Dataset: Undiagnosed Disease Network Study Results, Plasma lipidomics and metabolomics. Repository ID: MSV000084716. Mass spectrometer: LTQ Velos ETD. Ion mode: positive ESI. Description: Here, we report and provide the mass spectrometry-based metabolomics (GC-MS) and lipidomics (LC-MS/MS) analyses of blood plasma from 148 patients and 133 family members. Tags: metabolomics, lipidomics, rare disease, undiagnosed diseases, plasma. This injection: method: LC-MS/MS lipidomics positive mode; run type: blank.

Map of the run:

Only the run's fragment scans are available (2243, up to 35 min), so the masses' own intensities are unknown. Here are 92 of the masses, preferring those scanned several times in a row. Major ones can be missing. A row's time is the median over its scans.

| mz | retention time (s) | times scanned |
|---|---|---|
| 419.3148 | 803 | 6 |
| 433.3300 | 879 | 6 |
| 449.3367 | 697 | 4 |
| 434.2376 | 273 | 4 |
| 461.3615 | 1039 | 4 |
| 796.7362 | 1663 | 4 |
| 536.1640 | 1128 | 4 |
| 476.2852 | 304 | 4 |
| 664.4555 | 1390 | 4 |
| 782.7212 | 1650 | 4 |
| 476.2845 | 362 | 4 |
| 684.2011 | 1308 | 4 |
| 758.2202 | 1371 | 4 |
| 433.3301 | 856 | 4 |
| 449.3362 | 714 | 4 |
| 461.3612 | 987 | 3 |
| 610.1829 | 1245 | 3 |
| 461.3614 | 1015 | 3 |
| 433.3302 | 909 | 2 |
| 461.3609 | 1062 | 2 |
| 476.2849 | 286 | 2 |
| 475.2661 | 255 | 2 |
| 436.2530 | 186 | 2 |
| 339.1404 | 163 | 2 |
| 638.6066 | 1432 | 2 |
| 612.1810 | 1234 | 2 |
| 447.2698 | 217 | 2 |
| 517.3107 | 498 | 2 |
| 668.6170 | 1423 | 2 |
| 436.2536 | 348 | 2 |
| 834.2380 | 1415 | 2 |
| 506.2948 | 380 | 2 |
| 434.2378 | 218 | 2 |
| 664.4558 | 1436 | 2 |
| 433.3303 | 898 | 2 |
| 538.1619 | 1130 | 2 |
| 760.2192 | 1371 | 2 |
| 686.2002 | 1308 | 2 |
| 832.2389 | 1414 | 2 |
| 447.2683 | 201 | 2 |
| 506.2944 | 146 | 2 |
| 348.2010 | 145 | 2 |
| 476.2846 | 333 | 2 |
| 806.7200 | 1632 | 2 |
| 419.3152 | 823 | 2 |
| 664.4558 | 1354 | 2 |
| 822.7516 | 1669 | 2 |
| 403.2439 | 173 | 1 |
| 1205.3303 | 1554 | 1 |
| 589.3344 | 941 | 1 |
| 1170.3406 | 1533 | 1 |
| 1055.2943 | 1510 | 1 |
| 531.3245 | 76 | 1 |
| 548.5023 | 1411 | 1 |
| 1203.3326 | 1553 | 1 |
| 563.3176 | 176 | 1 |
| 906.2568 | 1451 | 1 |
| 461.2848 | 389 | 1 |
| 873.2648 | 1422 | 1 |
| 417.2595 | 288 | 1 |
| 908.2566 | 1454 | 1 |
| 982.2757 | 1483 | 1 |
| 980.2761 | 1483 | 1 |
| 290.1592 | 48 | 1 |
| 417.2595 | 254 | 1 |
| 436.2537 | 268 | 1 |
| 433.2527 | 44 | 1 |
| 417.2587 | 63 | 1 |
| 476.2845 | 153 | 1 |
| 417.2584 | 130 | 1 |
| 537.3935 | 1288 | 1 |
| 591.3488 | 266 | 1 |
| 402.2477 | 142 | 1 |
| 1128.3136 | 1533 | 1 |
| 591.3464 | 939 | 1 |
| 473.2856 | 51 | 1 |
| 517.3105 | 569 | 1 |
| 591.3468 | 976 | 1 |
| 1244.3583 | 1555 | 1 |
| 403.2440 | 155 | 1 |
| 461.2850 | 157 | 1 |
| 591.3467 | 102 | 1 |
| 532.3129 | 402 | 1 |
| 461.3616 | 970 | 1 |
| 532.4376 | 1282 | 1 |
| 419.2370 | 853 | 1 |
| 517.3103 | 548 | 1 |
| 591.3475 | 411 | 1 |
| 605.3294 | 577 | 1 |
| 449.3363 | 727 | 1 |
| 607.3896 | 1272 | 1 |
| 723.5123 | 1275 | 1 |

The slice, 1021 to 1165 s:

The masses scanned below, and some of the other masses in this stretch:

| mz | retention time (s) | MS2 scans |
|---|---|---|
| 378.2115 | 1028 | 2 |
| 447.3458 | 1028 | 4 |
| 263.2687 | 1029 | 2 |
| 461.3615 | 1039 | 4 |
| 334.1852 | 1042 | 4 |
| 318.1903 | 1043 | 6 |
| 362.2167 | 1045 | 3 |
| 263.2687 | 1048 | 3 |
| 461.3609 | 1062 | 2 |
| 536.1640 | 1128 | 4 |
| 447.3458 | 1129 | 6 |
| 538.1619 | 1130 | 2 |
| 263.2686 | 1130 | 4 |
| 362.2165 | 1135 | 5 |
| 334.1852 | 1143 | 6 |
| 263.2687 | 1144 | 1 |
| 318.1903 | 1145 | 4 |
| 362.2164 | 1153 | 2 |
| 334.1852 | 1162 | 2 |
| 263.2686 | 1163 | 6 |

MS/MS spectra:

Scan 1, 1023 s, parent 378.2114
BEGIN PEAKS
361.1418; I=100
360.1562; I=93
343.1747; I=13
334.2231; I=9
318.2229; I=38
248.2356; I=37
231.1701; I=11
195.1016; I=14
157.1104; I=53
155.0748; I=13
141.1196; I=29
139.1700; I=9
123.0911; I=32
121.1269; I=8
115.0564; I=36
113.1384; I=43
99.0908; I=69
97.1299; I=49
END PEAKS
Neutral losses: H2O + NH3 to 343.1747. Fragments with one fitting formula: 123.0911 C7H11N2+, 99.0908 C5H11N2+. No formula scored well. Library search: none.

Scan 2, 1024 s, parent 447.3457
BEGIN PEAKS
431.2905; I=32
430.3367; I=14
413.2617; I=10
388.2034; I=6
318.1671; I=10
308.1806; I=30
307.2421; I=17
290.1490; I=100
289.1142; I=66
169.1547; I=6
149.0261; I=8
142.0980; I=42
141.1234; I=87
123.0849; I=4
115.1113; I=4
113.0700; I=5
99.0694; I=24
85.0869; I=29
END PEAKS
Ion formula probably C28H47O4+. Much of the strong signal is not assigned to this ion.

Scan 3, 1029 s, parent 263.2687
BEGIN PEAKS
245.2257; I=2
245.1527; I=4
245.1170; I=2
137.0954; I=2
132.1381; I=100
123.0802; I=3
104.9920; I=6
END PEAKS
Ion formula probably C14H35N2O2+.
Fragment ions: 132.1381 = C7H18NO+

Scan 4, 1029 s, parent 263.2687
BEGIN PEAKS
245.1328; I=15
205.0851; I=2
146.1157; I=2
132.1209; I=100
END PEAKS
Ion formula probably C14H35N2O2+. This scan alone may not settle the call. Much of the strong signal is not assigned to this ion.

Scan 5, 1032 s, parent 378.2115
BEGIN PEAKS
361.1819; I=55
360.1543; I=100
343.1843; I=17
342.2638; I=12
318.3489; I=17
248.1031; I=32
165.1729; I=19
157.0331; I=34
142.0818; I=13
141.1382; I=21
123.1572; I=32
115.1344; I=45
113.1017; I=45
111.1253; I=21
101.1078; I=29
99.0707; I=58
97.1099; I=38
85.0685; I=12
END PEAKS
Fragments with one fitting formula: 141.1382 C8H17N2+, 101.1078 C5H13N2+. No formula scored well. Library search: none.

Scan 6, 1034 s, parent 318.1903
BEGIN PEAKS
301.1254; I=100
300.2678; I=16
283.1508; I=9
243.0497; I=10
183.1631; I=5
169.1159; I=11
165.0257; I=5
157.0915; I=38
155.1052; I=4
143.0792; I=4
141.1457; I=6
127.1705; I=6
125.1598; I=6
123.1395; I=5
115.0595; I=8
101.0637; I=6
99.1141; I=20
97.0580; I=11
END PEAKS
The ion is C15H28NO6+. This scan alone may not settle the call. Much of the strong signal is not assigned to this ion.

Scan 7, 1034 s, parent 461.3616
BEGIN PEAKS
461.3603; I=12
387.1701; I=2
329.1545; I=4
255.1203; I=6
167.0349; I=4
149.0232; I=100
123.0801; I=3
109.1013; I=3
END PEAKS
Ion C29H49O4+, likely [M+H]+ of C29H48O4; structure open. This scan alone may not settle the call.
Structure candidates for C29H48O4 [M+H]+, most likely first: 21% 1-O-decyl 2-O-undecyl benzene-1,2-dicarboxylate, CCCCCCCCCCCOC(=O)c1ccccc1C(=O)OCCCCCCCCCC; 10% 2-henicosoxycarbonylbenzoic acid, CCCCCCCCCCCCCCCCCCCCCOC(=O)c1ccccc1C(=O)O; 69% none of these
Fragment ions: 461.3603 = precursor; 149.0232 = C8H5O3+

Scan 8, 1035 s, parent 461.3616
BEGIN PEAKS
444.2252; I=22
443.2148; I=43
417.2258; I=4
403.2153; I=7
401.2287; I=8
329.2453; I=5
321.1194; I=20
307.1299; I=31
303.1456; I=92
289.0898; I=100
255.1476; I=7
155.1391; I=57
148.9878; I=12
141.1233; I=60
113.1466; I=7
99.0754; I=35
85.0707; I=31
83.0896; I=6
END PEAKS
The ion is C29H49O4+. This scan alone may not settle the call. Much of the strong signal is not assigned to this ion.

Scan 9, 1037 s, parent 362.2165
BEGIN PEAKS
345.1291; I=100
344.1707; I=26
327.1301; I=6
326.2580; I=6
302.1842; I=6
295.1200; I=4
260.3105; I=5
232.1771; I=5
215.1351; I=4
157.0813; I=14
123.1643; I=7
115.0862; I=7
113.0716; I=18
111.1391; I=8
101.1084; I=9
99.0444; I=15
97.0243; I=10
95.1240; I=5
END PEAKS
The ion is C17H32NO7+. This scan alone may not settle the call.

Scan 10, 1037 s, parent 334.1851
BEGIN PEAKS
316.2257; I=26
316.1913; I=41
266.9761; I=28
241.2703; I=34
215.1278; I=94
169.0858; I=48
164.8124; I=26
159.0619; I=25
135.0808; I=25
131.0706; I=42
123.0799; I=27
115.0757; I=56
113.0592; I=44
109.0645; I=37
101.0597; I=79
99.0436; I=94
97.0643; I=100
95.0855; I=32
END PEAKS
Ion formula probably C15H28NO7+. The call may need more than this one scan.
Fragment ions: 215.1278 = C11H19O4+; 169.0858 = C9H13O3+; 135.0808 = C9H11O+; 131.0706 = C6H11O3+; 123.0799 = C8H11O+; 115.0757 = C6H11O2+; 113.0592 = C6H9O2+; 109.0645 = C7H9O+; 101.0597 = C5H9O2+; 99.0436 = C5H7O2+; 97.0643 = C6H9O+; 95.0855 = C7H11+

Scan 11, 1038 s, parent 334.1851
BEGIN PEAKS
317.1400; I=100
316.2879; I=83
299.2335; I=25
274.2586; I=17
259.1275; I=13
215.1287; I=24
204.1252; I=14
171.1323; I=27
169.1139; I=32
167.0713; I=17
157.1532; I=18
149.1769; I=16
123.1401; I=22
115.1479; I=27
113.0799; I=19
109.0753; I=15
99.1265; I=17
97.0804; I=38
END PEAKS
Fragments with one fitting formula: 115.1479 C8H19+, 109.0753 C6H9N2+. No formula scored well. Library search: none.

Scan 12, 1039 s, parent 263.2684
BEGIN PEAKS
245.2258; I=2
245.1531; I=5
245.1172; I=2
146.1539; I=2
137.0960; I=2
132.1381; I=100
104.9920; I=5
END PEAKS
Ion formula probably C14H35N2O2+.
Fragment ions: 132.1381 = C7H18NO+

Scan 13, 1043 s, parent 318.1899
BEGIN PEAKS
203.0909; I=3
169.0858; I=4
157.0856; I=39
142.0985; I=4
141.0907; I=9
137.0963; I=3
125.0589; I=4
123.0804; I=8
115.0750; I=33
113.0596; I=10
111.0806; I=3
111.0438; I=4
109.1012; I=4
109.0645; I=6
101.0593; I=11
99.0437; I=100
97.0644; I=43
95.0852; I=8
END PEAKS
Ion C15H28NO6+, likely [M+NH4]+ of C15H24O6; structure open.
Structure candidates for C15H24O6 [M+NH4]+, most likely first: 11% CC=COC1C(C2COC(C)(C)O2)OC2OC(C)(C)OC21; 89% none of these
Fragment ions: 169.0858 = C9H13O3+; 157.0856 = C8H13O3+; 141.0907 = C8H13O2+; 125.0589 = C7H9O2+; 123.0804 = C8H11O+; 115.0750 = C6H11O2+; 113.0596 = C6H9O2+; 109.0645 = C7H9O+; 101.0593 = C5H9O2+; 99.0437 = C5H7O2+; 97.0644 = C6H9O+; 95.0852 = C7H11+

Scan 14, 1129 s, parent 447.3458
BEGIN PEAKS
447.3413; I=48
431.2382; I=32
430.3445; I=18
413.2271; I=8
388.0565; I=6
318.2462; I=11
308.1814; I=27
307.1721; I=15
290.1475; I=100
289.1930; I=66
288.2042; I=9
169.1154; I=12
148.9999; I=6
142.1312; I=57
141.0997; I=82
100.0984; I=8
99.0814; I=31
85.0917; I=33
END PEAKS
Ion formula probably C28H47O4+. This scan alone may not settle the call. Much of the strong signal is not assigned to this ion.

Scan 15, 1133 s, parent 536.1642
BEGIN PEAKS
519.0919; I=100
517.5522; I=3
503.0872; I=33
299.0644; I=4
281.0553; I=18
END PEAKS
Reads as siloxane background ion. This scan alone may not settle the call.

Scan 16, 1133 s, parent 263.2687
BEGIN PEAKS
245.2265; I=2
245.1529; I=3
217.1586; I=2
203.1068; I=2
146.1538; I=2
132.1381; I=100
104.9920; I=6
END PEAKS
Ion formula probably C14H35N2O2+.
Fragment ions: 132.1381 = C7H18NO+

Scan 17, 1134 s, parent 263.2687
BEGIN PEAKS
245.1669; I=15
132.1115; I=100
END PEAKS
Ion formula probably C14H35N2O2+. This scan alone may not settle the call. Much of the strong signal is not assigned to this ion.

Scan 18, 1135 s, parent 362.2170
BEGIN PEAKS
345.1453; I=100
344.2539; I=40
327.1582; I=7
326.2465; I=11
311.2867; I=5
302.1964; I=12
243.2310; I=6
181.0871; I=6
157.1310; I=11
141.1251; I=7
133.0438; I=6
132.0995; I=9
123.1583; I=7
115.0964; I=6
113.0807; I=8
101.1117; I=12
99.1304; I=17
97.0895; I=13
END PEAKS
The ion is C17H32NO7+. This scan alone may not settle the call.

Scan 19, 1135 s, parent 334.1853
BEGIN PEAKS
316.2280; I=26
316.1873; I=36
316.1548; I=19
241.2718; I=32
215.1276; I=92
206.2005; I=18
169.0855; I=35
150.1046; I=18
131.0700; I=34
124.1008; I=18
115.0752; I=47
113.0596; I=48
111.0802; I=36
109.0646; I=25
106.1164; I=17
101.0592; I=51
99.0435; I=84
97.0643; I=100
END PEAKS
Ion formula probably C15H28NO7+. This scan alone may not settle the call.
Fragment ions: 215.1276 = C11H19O4+; 169.0855 = C9H13O3+; 150.1046 = C10H14O+•; 131.0700 = C6H11O3+; 115.0752 = C6H11O2+; 113.0596 = C6H9O2+; 111.0802 = C7H11O+; 109.0646 = C7H9O+; 101.0592 = C5H9O2+; 99.0435 = C5H7O2+; 97.0643 = C6H9O+

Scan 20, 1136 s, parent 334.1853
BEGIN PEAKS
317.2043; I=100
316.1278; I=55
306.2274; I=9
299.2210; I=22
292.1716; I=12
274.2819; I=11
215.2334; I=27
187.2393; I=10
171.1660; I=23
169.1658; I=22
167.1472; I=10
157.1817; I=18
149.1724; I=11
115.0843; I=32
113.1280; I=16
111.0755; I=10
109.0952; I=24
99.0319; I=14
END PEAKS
Ion formula probably C15H28NO7+. This scan alone may not settle the call.

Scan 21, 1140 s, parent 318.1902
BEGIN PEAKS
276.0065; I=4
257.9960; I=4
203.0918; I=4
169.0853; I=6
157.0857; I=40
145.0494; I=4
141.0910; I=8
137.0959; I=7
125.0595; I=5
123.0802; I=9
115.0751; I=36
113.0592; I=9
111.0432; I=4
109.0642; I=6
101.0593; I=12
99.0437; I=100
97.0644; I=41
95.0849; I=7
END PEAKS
Ion C15H28NO6+, likely [M+NH4]+ of C15H24O6; structure open.
Structure candidates for C15H24O6 [M+NH4]+, most likely first: 11% CC=COC1C(C2COC(C)(C)O2)OC2OC(C)(C)OC21; 89% none of these
Fragment ions: 169.0853 = C9H13O3+; 157.0857 = C8H13O3+; 141.0910 = C8H13O2+; 137.0959 = C9H13O+; 125.0595 = C7H9O2+; 123.0802 = C8H11O+; 115.0751 = C6H11O2+; 113.0592 = C6H9O2+; 109.0642 = C7H9O+; 101.0593 = C5H9O2+; 99.0437 = C5H7O2+; 97.0644 = C6H9O+; 95.0849 = C7H11+

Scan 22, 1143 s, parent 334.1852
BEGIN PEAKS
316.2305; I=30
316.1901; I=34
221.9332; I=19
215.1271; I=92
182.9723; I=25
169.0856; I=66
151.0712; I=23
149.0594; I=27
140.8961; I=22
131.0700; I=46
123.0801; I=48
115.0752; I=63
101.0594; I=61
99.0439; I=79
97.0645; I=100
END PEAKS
Ion formula probably C15H28NO7+. This scan alone may not settle the call.
Fragment ions: 215.1271 = C11H19O4+; 169.0856 = C9H13O3+; 149.0594 = C9H9O2+; 131.0700 = C6H11O3+; 123.0801 = C8H11O+; 115.0752 = C6H11O2+; 101.0594 = C5H9O2+; 99.0439 = C5H7O2+; 97.0645 = C6H9O+

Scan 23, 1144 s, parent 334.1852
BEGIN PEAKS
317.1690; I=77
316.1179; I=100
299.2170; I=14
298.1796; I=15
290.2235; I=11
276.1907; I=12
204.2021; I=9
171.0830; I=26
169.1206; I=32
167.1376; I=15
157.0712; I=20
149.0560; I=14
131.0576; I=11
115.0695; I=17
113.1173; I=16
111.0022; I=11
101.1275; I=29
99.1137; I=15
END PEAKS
Ion formula probably C15H28NO7+. This scan alone may not settle the call.

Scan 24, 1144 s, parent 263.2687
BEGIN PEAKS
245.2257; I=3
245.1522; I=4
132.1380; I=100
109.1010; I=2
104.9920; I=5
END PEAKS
Ion formula probably C14H35N2O2+.
Fragment ions: 132.1380 = C7H18NO+

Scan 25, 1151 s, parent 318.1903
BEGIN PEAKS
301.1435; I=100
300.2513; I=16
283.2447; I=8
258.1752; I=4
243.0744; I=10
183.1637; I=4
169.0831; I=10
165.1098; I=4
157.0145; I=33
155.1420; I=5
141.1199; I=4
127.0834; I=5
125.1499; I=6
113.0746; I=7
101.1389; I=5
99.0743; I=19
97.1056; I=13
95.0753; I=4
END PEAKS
The ion is C15H28NO6+. This scan alone may not settle the call. Much of the strong signal is not assigned to this ion.

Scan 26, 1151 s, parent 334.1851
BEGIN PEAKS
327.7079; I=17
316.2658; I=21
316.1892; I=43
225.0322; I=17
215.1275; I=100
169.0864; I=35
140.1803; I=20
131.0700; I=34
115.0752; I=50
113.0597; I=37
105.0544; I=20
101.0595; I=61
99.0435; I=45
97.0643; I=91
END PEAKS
Ion formula probably C15H28NO7+. The call may need more than this one scan.
Fragment ions: 215.1275 = C11H19O4+; 169.0864 = C9H13O3+; 131.0700 = C6H11O3+; 115.0752 = C6H11O2+; 113.0597 = C6H9O2+; 105.0544 = C4H9O3+; 101.0595 = C5H9O2+; 99.0435 = C5H7O2+; 97.0643 = C6H9O+

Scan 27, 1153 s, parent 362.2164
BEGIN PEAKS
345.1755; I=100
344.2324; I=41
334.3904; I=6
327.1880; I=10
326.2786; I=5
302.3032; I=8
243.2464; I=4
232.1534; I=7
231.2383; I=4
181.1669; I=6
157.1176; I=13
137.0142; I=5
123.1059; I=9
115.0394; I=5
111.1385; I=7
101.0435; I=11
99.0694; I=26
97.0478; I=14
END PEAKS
The ion is C17H32NO7+. This scan alone may not settle the call.

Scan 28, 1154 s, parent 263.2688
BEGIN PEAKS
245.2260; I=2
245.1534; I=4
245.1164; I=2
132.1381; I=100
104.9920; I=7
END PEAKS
Ion formula probably C14H35N2O2+.
Fragment ions: 132.1381 = C7H18NO+

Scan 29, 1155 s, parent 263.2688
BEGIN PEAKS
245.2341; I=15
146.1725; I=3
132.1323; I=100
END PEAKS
Ion formula probably C14H35N2O2+. This scan alone may not settle the call. Much of the strong signal is not assigned to this ion.

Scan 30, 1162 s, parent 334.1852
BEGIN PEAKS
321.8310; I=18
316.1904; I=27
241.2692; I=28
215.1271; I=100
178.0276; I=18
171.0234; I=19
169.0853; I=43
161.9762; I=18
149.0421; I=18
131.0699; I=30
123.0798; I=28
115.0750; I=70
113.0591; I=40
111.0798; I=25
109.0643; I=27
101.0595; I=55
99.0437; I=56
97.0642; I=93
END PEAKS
Ion formula probably C15H28NO7+. The call may need more than this one scan.
Fragment ions: 215.1271 = C11H19O4+; 169.0853 = C9H13O3+; 131.0699 = C6H11O3+; 123.0798 = C8H11O+; 115.0750 = C6H11O2+; 113.0591 = C6H9O2+; 111.0798 = C7H11O+; 109.0643 = C7H9O+; 101.0595 = C5H9O2+; 99.0437 = C5H7O2+; 97.0642 = C6H9O+

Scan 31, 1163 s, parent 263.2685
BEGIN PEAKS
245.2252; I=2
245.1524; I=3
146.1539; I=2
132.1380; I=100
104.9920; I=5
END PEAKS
Ion formula probably C14H35N2O2+.
Fragment ions: 132.1380 = C7H18NO+

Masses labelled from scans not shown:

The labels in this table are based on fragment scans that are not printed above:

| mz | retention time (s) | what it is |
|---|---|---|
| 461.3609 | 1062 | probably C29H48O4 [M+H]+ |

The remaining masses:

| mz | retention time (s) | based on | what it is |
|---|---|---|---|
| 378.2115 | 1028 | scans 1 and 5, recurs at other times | no label (perhaps background, or a peak's tail) |
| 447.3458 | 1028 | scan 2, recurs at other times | tentatively C28H47O4+ (the spectrum may be mixed) (perhaps background, or a peak's tail) |
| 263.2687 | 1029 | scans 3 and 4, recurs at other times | tentatively C14H35N2O2+ (perhaps background, or a peak's tail) |
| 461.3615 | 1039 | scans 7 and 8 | probably C29H48O4 [M+H]+ |
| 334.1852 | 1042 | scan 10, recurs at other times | tentatively C15H28NO7+ (perhaps background, or a peak's tail) |
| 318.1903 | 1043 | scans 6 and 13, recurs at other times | probably C15H24O6 [M+NH4]+ (perhaps background, or a peak's tail) |
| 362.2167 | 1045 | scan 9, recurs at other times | probably C17H32NO7+ (perhaps background, or a peak's tail) |
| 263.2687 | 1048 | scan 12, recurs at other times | tentatively C14H35N2O2+ (perhaps background, or a peak's tail) |
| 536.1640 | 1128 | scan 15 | probably a siloxane background ion |
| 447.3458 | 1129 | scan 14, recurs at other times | tentatively C28H47O4+ (the spectrum may be mixed) (perhaps background, or a peak's tail) |
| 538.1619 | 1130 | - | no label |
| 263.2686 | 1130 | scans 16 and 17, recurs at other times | tentatively C14H35N2O2+ (perhaps background, or a peak's tail) |
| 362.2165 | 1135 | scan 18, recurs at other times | probably C17H32NO7+ (perhaps background, or a peak's tail) |
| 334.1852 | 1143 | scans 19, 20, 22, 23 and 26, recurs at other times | tentatively C15H28NO7+ (perhaps background, or a peak's tail) |
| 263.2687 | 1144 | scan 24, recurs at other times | tentatively C14H35N2O2+ (perhaps background, or a peak's tail) |
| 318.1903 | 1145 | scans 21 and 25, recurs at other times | probably C15H24O6 [M+NH4]+ (perhaps background, or a peak's tail) |
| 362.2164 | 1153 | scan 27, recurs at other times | probably C17H32NO7+ (perhaps background, or a peak's tail) |
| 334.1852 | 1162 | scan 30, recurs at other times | tentatively C15H28NO7+ (perhaps background, or a peak's tail) |
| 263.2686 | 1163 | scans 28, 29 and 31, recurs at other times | tentatively C14H35N2O2+ (perhaps background, or a peak's tail) |